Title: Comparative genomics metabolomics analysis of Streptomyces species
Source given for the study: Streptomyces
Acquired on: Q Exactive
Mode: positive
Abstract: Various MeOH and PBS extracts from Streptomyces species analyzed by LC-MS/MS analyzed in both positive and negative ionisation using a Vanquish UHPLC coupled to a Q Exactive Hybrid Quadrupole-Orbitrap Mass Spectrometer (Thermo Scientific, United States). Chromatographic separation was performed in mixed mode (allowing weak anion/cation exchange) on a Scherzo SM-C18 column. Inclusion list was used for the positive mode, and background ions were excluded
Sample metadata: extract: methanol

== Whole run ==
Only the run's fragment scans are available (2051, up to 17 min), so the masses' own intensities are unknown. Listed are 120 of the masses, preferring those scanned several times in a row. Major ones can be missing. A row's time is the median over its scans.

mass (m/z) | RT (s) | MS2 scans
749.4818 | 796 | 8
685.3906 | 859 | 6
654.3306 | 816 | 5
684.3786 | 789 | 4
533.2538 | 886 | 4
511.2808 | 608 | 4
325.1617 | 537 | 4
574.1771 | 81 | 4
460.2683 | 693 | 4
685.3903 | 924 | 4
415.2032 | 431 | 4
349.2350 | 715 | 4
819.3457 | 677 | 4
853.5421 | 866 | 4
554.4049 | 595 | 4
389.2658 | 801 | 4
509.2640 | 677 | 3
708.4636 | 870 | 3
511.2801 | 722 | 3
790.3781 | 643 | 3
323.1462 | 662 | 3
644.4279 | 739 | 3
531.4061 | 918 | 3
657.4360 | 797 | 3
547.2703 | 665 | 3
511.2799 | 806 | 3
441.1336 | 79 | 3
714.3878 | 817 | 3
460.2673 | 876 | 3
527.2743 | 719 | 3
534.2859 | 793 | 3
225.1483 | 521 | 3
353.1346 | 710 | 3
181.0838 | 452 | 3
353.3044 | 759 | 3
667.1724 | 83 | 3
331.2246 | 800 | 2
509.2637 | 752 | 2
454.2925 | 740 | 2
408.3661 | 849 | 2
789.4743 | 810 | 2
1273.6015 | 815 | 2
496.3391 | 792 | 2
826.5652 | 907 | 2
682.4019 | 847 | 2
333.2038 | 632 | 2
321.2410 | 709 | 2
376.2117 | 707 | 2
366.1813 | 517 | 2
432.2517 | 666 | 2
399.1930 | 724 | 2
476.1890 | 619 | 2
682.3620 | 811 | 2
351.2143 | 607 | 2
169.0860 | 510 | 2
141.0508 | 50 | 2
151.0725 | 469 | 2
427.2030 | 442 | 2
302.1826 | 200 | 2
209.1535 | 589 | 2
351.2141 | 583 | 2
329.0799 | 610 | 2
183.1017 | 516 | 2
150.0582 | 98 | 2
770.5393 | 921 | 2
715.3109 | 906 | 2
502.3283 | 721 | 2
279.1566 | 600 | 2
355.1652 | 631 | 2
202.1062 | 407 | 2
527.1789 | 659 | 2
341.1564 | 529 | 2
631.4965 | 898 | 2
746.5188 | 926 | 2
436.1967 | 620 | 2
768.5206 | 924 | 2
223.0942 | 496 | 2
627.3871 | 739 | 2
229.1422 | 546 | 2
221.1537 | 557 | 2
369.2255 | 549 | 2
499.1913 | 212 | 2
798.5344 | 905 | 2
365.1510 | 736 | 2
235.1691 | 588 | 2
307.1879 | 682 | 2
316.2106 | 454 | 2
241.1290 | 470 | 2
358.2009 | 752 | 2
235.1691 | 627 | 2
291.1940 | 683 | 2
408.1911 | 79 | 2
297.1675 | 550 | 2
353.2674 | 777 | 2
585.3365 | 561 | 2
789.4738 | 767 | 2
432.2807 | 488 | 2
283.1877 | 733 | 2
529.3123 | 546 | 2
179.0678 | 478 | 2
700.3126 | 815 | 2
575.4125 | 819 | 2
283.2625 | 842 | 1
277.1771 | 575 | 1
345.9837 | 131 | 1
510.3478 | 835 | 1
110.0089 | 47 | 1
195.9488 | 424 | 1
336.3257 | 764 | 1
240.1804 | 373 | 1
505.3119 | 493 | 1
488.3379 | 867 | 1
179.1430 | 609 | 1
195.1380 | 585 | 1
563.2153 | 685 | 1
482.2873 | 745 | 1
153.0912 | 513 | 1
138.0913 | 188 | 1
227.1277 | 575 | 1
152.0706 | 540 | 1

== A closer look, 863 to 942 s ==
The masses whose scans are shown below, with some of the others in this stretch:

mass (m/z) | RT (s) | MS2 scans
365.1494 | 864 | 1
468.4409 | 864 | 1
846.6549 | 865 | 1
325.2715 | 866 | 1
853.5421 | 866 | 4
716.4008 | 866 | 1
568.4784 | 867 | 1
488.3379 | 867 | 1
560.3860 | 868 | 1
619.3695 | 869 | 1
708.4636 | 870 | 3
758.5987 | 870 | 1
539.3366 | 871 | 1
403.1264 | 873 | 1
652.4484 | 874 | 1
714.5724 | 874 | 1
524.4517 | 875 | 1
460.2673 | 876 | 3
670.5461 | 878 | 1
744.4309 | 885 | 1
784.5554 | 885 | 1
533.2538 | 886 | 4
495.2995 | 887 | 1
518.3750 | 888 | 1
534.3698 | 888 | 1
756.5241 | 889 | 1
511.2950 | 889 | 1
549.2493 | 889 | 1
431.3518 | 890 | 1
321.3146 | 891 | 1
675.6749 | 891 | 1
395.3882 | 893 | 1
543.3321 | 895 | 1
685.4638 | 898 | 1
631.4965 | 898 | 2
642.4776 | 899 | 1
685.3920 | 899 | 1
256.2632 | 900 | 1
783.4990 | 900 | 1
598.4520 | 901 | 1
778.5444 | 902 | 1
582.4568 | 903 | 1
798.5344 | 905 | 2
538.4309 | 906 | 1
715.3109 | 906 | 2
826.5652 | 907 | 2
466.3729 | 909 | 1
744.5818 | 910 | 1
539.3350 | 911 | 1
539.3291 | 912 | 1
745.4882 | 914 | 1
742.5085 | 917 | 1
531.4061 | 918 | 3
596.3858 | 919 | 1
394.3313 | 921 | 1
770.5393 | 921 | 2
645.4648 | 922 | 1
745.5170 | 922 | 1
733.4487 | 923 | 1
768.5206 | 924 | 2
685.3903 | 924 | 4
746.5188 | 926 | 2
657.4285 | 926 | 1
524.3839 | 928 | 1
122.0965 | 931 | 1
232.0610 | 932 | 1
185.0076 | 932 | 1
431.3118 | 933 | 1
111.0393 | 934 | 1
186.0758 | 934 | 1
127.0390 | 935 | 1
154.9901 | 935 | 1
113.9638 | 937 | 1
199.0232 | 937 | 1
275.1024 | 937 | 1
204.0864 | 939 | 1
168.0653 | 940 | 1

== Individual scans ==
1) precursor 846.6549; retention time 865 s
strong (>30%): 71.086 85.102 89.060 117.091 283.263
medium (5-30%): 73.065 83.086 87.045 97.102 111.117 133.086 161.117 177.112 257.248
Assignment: Fragments: 89.060 C4H9O2+, 71.086 C5H11+. C43H92NO14+; most likely C43H88O14 as [M+NH4]+. No structure assigned. (p = 0.87) Likely class: Organooxygen compounds.

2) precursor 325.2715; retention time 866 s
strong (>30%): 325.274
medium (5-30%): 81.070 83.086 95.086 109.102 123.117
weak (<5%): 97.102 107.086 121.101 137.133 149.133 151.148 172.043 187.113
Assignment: Fragment formulas: 123.117 C9H15+, 109.102 C8H13+, 97.102 C7H13+, 95.086 C7H11+, 83.086 C6H11+, 81.070 C6H9+. Ion formula probably C20H37O3+. (p = 0.80)

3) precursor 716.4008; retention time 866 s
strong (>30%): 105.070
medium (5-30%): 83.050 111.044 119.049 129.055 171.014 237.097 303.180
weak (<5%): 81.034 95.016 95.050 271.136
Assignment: Low-mass fragments fit 129.055 C6H9O3+, 111.044 C6H7O2+, 105.070 C8H9+, 83.050 C5H7O+. Formula candidates: C39H58NO11+ 0.59. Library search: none.

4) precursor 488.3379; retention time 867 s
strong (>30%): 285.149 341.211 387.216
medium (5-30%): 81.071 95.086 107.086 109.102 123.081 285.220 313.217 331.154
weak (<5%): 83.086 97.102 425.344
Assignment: Low-mass fragments fit 123.081 C8H11O+, 109.102 C8H13+, 107.086 C8H11+, 95.086 C7H11+, 81.071 C6H9+. Formula candidates: C29H46NO5+ 0.55. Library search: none.

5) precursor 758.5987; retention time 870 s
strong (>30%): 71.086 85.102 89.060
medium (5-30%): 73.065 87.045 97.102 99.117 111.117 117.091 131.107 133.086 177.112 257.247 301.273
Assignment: [M+NH4]+ of C39H80O12; a weak lead is CCCCCCCCCCCCCCCCCOCCOCCOCCOCCOCCOCCOCCOCCOCCOCCOCCO or something close to it. (p = 0.52) Likely class: Organooxygen compounds.

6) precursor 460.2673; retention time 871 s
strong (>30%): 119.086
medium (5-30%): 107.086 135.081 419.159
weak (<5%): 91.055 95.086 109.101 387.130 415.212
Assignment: Fragments: 415.212 C23H28N4NaO2+, 135.081 C9H11O+, 119.086 C9H11+, 107.086 C8H11+, 95.086 C7H11+, 91.055 C7H7+. Best formula C25H35N5O2 as [M+Na]+; not identified further.

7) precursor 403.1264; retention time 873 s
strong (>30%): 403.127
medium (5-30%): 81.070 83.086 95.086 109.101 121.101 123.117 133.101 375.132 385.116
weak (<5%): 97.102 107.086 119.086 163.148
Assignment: Losses from the precursor: H2O to 385.116, CO to 375.132. Low-mass fragments fit 123.117 C9H15+, 121.101 C9H13+, 109.101 C8H13+, 95.086 C7H11+, 81.070 C6H9+. Formula candidates: C16H24N2O8P+ 0.47; C14H27O11S+ 0.27; C21H20N2NaO5+ 0.10. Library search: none.

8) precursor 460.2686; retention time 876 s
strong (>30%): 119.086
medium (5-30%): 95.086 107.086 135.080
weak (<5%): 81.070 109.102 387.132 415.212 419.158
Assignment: Formula only (level 4): C26H34O6, [M+NH4]+.

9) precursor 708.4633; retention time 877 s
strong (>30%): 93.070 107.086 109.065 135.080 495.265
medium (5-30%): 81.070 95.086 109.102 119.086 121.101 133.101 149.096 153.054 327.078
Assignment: Low-mass fragments fit 135.080 C9H11O+, 109.065 C7H9O+, 107.086 C8H11+, 93.070 C7H9+, 81.070 C6H9+. Formula: undetermined. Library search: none.

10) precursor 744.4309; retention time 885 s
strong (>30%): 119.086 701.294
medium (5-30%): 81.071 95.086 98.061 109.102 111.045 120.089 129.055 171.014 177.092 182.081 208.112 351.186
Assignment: Low-mass fragments fit 129.055 C6H9O3+, 119.086 C9H11+, 109.102 C8H13+, 98.061 C5H8NO+, 81.071 C6H9+. Formula: undetermined. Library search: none.

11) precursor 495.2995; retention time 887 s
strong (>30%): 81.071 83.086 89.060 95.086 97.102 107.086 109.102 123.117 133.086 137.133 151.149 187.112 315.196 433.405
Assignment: Low-mass fragments fit 123.117 C9H15+, 109.102 C8H13+, 97.102 C7H13+, 95.086 C7H11+, 81.071 C6H9+. Formula: undetermined. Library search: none.

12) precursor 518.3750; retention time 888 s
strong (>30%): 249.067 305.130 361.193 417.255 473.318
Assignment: Losses from the precursor: C2H7N to 473.318. Formula candidates: C31H53NO3P+ 0.20. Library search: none.

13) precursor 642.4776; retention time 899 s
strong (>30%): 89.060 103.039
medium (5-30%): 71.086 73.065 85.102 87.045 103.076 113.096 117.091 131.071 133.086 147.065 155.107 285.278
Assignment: [M+NH4]+ of C32H64O11; a weak lead is CCCCCCCCCCCCCCOCCOCCOCCOCCOCCOCCOCCOCCOCC(=O)O or something close to it. (p = 0.58) Likely class: Carboxylic acids and derivatives.

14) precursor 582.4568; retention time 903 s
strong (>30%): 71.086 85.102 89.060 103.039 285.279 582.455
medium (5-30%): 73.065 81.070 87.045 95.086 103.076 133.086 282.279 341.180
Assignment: Low-mass fragments fit 103.039 C4H7O3+, 89.060 C4H9O2+, 87.045 C4H7O2+, 85.102 C6H13+, 71.086 C5H11+. Formula candidates: C30H64NO9+ 0.65. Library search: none.

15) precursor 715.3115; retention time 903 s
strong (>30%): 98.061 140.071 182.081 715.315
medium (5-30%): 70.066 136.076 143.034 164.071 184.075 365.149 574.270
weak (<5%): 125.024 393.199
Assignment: Low-mass fragments fit 140.071 C7H10NO2+, 136.076 C8H10NO+, 98.061 C5H8NO+, 70.066 C4H8N+. Formula: undetermined. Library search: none.

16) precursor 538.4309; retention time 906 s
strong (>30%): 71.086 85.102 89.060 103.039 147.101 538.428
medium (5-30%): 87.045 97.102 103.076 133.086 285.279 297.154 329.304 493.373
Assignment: Losses from the precursor: C2H7N to 493.373. Low-mass fragments fit 103.076 C5H11O2+, 103.039 C4H7O3+, 89.060 C4H9O2+, 85.102 C6H13+, 71.086 C5H11+. Formula candidates: C28H60NO8+ 0.60. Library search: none.

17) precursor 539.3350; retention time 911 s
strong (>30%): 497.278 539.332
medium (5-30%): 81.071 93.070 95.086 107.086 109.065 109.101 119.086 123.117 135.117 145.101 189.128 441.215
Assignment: Low-mass fragments fit 123.117 C9H15+, 109.101 C8H13+, 109.065 C7H9O+, 95.086 C7H11+, 81.071 C6H9+. Formula: undetermined. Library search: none.

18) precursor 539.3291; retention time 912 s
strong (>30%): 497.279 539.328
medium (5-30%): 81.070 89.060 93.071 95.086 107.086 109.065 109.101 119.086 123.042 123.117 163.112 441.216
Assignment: Low-mass fragments fit 123.117 C9H15+, 119.086 C9H11+, 107.086 C8H11+, 95.086 C7H11+, 81.070 C6H9+. Formula: undetermined. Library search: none.

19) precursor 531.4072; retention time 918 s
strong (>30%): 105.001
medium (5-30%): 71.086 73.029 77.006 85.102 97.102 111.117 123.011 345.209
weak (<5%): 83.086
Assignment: Fragment formulas: 105.001 C3H5O2S+, 97.102 C7H13+, 85.102 C6H13+, 77.006 C2H5OS+, 73.029 C3H5O2+, 71.086 C5H11+. C30H58O5S, [M+H]+: CCCCCCCCCCCCOC(=O)CCSCCC(=O)OCCCCCCC(O)CCCCC or an isomer (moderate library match). Chain isomers are possible.

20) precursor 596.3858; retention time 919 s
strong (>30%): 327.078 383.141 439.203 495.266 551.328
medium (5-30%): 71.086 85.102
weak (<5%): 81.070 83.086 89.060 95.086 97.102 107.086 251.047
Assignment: Low-mass fragments fit 85.102 C6H13+, 71.086 C5H11+. Formula: undetermined. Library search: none.

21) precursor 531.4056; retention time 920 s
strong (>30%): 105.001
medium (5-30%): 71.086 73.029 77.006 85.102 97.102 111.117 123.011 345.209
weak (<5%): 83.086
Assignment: [M+H]+ of C30H58O5S; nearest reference CCCCCCCCCCCCOC(=O)CCSCCC(=O)OCCCCCCC(O)CCCCC, or a close isomer. Branching and double-bond position are not determined by this spectrum. Class: Organic acids and derivatives > Carboxylic acids and derivatives.

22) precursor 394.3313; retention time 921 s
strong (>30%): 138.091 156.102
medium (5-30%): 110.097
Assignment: Fragments: 156.102 C8H14NO2+, 138.091 C8H12NO+, 110.097 C7H12N+. C24H44NO3+; most likely C24H43NO3 as [M+H]+. No structure assigned. (p = 0.72)

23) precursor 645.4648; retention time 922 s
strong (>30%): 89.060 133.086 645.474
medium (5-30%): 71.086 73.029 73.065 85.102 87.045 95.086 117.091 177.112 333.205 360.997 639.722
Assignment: Low-mass fragments fit 133.086 C6H13O3+, 89.060 C4H9O2+, 87.045 C4H7O2+, 85.102 C6H13+, 71.086 C5H11+. Formula: undetermined. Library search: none.

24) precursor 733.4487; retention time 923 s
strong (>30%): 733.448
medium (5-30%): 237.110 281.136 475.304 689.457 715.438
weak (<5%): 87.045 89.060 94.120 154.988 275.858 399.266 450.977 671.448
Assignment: C39H66NaO11+; most likely C39H66O11 as [M+Na]+. No structure assigned.

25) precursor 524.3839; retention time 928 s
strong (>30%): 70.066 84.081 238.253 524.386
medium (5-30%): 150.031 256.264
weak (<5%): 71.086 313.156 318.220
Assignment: Low-mass fragments fit 84.081 C5H10N+, 70.066 C4H8N+. Formula candidates: C32H50N3O3+ 0.44. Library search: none.

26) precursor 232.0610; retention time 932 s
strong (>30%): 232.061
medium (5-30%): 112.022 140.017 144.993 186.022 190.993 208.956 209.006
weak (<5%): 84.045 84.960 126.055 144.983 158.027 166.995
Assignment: Ion formula probably C7H15NNaO4S+. This spectrum alone may not be enough to confirm it.

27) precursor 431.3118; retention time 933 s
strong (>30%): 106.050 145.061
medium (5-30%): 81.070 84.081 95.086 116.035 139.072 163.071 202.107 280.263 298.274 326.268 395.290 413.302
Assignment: C22H43N2O6+; most likely C22H42N2O6 as [M+H]+. No structure assigned. (p = 0.96) Likely class: Carboxylic acids and derivatives.

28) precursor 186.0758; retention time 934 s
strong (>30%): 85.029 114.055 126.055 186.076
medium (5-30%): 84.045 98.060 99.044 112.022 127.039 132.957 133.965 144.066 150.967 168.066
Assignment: The ion is C8H12NO4+. (p = 1.00)

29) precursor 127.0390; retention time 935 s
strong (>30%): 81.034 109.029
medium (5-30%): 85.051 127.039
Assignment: The ion is C6H7O3+. (p = 1.00) Likely class: Phenols.

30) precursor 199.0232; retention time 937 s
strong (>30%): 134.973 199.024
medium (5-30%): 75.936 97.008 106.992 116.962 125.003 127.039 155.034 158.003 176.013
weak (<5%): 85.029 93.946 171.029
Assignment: Losses from the precursor: CO to 171.029, CO2 to 155.034. The ion is C8H7O6+. A better scan would help confirm this.

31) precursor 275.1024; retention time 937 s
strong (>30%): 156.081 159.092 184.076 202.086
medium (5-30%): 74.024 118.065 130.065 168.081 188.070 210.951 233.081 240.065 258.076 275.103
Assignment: Assigned ions: 202.086 C12H12NO2+, 184.076 C12H10NO+, 159.092 C10H11N2+. Ion C14H15N2O4+; neutral C14H14N2O4, RDBE 9; structure open.

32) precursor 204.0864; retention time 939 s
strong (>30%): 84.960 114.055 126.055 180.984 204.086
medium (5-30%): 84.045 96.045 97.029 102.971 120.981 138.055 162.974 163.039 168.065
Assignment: Losses from the precursor: 2 H2O to 168.065. The ion is C8H14NO5+. Some main peaks are unassigned, so the spectrum may be mixed.

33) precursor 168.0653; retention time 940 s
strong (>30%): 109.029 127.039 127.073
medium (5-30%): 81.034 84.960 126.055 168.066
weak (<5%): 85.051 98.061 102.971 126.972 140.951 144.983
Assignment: Assigned ions: 127.039 C6H7O3+, 126.055 C6H8NO2+, 109.029 C6H5O2+, 98.061 C5H8NO+, 81.034 C5H5O+. The ion is C8H10NO3+. (p = 0.99)

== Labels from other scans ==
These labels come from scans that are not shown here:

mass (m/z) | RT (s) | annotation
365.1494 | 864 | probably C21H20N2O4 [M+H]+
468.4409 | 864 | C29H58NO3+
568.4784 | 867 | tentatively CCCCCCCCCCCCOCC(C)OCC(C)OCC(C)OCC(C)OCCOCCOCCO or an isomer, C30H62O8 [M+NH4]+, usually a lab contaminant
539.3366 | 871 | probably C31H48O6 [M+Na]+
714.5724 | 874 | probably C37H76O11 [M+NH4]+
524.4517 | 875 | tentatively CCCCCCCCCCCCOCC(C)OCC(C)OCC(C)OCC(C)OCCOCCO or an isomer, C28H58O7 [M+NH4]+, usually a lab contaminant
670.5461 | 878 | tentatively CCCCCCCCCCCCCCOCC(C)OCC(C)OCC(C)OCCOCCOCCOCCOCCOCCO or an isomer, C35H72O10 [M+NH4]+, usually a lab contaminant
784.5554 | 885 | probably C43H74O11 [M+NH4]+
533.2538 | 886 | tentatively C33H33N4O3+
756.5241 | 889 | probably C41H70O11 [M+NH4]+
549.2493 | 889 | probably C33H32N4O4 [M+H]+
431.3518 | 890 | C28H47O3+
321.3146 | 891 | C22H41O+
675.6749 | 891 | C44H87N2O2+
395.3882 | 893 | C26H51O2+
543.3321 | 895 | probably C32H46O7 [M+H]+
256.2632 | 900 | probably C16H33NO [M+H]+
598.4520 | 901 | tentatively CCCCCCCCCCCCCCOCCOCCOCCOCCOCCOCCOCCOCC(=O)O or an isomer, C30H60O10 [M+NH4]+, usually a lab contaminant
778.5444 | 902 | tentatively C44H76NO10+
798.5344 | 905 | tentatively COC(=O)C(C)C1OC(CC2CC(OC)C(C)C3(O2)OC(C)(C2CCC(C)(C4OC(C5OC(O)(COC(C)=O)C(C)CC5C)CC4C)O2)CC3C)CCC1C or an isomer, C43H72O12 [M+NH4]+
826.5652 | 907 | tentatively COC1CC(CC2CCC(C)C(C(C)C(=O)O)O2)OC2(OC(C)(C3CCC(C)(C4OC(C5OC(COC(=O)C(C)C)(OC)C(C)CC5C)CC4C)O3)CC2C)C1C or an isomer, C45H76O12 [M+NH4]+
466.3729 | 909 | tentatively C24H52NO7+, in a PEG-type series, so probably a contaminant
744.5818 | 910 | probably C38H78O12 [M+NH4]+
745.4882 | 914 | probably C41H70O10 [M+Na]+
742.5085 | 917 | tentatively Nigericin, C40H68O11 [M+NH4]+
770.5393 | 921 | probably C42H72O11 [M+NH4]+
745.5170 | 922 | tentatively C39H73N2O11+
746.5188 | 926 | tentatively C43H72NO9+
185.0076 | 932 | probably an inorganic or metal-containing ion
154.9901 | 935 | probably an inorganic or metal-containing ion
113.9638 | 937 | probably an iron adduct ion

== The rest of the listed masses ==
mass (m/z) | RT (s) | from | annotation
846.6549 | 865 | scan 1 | probably C43H88O14 [M+NH4]+
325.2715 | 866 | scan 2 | tentatively C20H37O3+
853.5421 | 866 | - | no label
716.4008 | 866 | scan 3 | no label
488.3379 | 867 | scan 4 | no label
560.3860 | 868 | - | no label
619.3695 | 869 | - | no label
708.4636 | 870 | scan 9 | no label
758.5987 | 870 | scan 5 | tentatively CCCCCCCCCCCCCCCCCOCCOCCOCCOCCOCCOCCOCCOCCOCCOCCOCCO or an isomer, C39H80O12 [M+NH4]+, usually a lab contaminant
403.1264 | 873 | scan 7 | no label
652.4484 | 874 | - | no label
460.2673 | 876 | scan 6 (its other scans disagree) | probably C25H35N5O2 [M+Na]+
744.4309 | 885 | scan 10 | no label
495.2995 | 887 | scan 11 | no label
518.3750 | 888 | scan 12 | no label
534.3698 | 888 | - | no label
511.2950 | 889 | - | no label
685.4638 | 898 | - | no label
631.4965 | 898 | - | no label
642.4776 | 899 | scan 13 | tentatively CCCCCCCCCCCCCCOCCOCCOCCOCCOCCOCCOCCOCCOCC(=O)O or an isomer, C32H64O11 [M+NH4]+, usually a lab contaminant
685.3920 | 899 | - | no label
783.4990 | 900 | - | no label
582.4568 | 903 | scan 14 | no label
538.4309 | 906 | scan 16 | no label
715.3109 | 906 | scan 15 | no label
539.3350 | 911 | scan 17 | no label
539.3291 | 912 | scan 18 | no label
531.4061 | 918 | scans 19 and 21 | tentatively CCCCCCCCCCCCOC(=O)CCSCCC(=O)OCCCCCCC(O)CCCCC or an isomer, C30H58O5S [M+H]+, usually a lab contaminant
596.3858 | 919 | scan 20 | no label
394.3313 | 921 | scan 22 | probably C24H43NO3 [M+H]+
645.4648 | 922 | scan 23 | no label
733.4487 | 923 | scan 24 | probably C39H66O11 [M+Na]+
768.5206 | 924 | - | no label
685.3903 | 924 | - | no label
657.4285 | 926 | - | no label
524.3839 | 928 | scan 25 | no label
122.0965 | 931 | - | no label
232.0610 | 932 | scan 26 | tentatively C7H15NNaO4S+
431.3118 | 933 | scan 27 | probably C22H42N2O6 [M+H]+
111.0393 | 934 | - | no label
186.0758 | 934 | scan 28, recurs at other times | C8H12NO4+ (perhaps background, or a peak's tail)
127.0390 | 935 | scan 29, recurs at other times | C6H7O3+ (perhaps background, or a peak's tail)
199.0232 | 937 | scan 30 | probably C8H7O6+
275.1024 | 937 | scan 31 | C14H15N2O4+
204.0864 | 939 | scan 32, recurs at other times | probably C8H14NO5+ (the spectrum may be mixed) (perhaps background, or a peak's tail)
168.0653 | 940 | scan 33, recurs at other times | C8H10NO3+ (perhaps background, or a peak's tail)